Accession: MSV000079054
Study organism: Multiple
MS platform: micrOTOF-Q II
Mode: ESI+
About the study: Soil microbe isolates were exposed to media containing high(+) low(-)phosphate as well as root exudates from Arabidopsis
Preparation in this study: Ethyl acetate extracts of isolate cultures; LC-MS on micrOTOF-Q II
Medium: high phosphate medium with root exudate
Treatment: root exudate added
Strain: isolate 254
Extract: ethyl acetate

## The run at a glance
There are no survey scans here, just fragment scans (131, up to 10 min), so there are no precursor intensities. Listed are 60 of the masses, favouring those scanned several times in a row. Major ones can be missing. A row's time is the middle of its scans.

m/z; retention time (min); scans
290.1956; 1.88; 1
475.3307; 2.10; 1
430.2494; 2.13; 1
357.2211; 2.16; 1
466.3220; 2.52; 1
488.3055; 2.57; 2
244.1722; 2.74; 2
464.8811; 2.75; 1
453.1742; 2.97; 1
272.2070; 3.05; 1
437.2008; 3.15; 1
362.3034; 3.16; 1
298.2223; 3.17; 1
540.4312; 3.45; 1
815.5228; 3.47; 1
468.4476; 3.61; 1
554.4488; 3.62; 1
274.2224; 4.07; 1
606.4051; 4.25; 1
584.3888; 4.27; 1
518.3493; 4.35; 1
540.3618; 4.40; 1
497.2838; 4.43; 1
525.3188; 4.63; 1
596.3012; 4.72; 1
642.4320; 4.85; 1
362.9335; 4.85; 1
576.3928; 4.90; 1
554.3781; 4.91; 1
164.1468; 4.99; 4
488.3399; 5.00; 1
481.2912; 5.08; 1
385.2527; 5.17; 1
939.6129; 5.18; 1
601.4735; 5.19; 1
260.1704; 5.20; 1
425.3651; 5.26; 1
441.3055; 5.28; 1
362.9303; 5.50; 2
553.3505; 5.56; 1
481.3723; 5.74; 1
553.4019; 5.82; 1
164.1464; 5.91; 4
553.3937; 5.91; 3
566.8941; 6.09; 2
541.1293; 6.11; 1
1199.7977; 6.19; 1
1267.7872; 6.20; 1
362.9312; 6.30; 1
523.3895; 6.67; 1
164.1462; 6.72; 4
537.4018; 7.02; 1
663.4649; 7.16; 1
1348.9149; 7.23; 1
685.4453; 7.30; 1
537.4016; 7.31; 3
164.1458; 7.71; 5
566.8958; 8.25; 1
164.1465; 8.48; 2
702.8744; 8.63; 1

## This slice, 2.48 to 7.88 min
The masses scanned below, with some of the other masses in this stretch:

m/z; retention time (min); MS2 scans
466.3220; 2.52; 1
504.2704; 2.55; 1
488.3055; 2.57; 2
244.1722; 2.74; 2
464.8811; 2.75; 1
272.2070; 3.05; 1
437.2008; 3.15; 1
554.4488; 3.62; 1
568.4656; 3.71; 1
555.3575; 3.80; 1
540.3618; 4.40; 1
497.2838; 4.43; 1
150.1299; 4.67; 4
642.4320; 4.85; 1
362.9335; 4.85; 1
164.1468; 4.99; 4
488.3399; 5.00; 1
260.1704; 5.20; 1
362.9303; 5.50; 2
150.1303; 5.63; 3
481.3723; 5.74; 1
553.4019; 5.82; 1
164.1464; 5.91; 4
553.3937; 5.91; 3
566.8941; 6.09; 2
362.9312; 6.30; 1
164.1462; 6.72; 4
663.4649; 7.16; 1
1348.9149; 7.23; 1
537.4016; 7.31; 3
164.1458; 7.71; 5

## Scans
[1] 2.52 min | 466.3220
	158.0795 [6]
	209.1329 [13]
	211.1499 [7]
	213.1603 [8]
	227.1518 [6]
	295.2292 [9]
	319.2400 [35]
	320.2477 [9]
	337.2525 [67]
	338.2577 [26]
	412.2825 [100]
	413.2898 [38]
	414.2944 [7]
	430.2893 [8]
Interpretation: Tentatively glycocholic acid, CC(CCC(=O)NCC(=O)O)C1CCC2C3C(O)CC4CC(O)CCC4(C)C3CC(O)C12C (C26H43NO6, [M+H]+). Confidence 0.56.
Peaks: 158.0795: C7H12NO3+; 209.1329: C16H17+; 211.1499: C16H19+; 295.2292: C18H31O3+; 319.2400: C24H31+; 337.2525: C24H33O+; 412.2825: C26H38NO3+ (3 H2O lost); 413.2898: C23H41O6+ (C3H3N lost)
Possible structures for C26H43NO6 [M+H]+ (probability): glycocholic acid, CC(CCC(=O)NCC(=O)O)C1CCC2C3C(O)CC4CC(O)CCC4(C)C3CC(O)C12C, p=56%; CC(CCC(=O)NCC(=O)O)C1CCC2C3(O)CCC4CC(O)CCC4(C)C3CC(O)C12C, p=6%; none of these, p=38%

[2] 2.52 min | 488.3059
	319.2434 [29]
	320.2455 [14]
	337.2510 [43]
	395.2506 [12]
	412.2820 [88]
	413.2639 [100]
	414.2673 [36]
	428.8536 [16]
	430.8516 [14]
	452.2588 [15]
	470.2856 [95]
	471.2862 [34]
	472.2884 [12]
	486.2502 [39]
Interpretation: Comes out with scan 1, and the two masses fit one molecule, C26H43NO6, as [M+H]+ there and [M+Na]+ here. Tentatively glycocholic acid, CC(CCC(=O)NCC(=O)O)C1CCC2C3C(O)CC4CC(O)CCC4(C)C3CC(O)C12C (C26H43NO6, [M+Na]+). Confidence 0.60.
Peaks: 413.2639: C24H38NaO4+ (C2H5NO2 lost); 470.2856: C26H41NNaO5+ (H2O lost)
Possible structures for C26H43NO6 [M+Na]+ (probability): glycocholic acid, CC(CCC(=O)NCC(=O)O)C1CCC2C3C(O)CC4CC(O)CCC4(C)C3CC(O)C12C, p=60%; CC(CCC(=O)NCC(=O)O)C1CCC2C3(O)CCC4CC(O)CCC4(C)C3CC(O)C12C, p=4%; none of these, p=36%

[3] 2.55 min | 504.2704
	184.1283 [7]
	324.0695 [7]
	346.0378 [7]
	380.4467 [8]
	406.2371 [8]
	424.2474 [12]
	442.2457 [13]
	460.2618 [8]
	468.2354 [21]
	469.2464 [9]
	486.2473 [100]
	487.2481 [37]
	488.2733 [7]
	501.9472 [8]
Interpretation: Best ion formula, uncertain: C26H43KNO6+. Another ion of the same compound would help confirm this.

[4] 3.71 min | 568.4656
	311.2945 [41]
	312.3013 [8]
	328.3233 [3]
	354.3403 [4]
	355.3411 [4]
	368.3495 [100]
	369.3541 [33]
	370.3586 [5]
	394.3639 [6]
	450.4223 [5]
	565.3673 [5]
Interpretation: Likely formula C33H61NO6 ([M+H]+, ion C33H62NO6+). Confidence 0.87.
Peaks: 311.2945: C20H39O2+; 354.3403: C22H44NO2+; 368.3495: C23H46NO2+; 394.3639: C25H48NO2+
Possible structures for C33H61NO6 [M+H]+ (probability): CCCCCCCCCCCCCCCCCC(=O)OCCN1C(C)(C)CC(OC(=O)CCC(=O)O)CC1(C)C (in silico), p=22%; none of these, p=78%

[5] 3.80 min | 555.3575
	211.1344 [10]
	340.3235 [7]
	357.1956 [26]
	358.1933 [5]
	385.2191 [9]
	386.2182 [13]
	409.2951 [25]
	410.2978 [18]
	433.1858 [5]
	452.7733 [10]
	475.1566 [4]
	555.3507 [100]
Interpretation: Ion formula C28H52NaO9+; adduct and structure open. Confidence 0.94.
Peaks: 211.1344: C12H19O3+; 555.3507: C28H52NaO9+ (precursor)

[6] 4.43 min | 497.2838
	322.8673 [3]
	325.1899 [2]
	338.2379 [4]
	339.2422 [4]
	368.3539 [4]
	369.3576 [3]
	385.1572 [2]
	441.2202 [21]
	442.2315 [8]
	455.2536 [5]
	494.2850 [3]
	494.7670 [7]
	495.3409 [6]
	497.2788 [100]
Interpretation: Ion formula C28H43NaO4P+; adduct and structure open. Another ion of the same compound would help confirm this.

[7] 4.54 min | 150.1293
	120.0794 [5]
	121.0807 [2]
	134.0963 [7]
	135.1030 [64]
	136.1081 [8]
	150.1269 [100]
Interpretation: Best ion formula, uncertain: C10H16N+. Confidence 0.90.
Peaks: 120.0794: C8H10N+ (C2H6 lost); 134.0963: C9H12N+ (CH4 lost); 150.1269: C10H16N+ (precursor)

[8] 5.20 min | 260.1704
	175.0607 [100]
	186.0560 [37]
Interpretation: Likely calcium adduct ion: CaC15H26N+. Confidence 0.73.

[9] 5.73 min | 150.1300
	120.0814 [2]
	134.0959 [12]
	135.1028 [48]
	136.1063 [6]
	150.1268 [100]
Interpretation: Best ion formula, uncertain: C10H16N+. Confidence 0.90.
Peaks: 120.0814: C8H10N+ (C2H6 lost); 134.0959: C9H12N+ (CH4 lost); 150.1268: C10H16N+ (precursor)

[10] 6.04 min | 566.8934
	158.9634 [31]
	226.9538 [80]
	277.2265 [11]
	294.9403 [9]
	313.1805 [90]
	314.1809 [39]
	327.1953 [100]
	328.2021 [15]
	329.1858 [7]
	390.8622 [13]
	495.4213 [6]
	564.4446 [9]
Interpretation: Reads as salt cluster ion. This scan alone may not settle the call. Confidence 0.78.

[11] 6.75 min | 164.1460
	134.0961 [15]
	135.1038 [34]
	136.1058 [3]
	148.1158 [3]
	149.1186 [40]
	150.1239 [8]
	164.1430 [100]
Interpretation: Likely formula C11H17N ([M+H]+, ion C11H18N+). Confidence 0.74.
Peaks: 134.0961: C9H12N+ (C2H6 lost); 164.1430: C11H18N+ (precursor)

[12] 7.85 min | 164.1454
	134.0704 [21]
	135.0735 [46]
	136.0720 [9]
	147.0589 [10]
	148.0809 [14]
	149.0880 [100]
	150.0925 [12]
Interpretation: Best ion formula, uncertain: C11H18N+. This scan alone may not settle the call.

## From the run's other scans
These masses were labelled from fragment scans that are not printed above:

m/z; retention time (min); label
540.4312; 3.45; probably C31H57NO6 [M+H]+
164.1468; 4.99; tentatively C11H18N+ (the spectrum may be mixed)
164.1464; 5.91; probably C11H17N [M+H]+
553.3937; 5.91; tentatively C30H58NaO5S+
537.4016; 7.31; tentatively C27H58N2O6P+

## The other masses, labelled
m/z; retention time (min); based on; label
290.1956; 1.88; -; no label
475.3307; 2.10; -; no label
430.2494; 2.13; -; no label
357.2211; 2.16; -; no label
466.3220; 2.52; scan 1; tentatively glycocholic acid, C26H43NO6 [M+H]+
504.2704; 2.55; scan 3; tentatively C26H43KNO6+
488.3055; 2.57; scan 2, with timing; probably [M+Na]+ of the molecule that gives 466.3220 (tentatively glycocholic acid)
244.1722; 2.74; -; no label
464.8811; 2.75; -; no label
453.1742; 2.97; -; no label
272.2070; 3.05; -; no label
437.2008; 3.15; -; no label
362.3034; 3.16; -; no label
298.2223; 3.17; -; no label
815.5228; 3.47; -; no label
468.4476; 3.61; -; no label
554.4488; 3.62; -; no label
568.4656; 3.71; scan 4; probably C33H61NO6 [M+H]+
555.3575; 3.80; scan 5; C28H52NaO9+
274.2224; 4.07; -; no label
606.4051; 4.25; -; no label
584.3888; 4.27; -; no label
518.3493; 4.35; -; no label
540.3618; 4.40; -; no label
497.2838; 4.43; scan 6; probably C28H43NaO4P+
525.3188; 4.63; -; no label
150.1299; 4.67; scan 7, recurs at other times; tentatively C10H16N+ (perhaps background, or a peak's tail)
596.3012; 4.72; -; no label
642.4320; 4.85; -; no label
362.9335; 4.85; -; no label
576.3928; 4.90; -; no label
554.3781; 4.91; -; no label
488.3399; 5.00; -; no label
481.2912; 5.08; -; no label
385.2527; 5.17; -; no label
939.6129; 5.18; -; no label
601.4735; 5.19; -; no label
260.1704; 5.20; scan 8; probably a calcium adduct ion
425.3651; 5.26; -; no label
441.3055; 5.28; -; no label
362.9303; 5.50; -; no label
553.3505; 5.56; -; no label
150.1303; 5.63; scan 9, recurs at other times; tentatively C10H16N+ (perhaps background, or a peak's tail)
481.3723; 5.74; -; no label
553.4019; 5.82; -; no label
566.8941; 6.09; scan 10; probably a salt cluster ion
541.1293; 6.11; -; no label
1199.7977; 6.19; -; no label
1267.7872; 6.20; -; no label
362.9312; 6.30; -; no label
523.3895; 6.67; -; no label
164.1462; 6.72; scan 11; probably C11H17N [M+H]+
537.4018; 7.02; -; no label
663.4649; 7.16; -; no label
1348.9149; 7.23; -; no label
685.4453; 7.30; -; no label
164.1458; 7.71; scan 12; tentatively C11H18N+
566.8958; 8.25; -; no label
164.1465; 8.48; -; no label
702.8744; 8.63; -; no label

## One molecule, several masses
- At 2.52 min, 2 masses probably come from one molecule, tentatively glycocholic acid (C26H43NO6): 466.3220 [M+H]+ and 488.3055 [M+Na]+.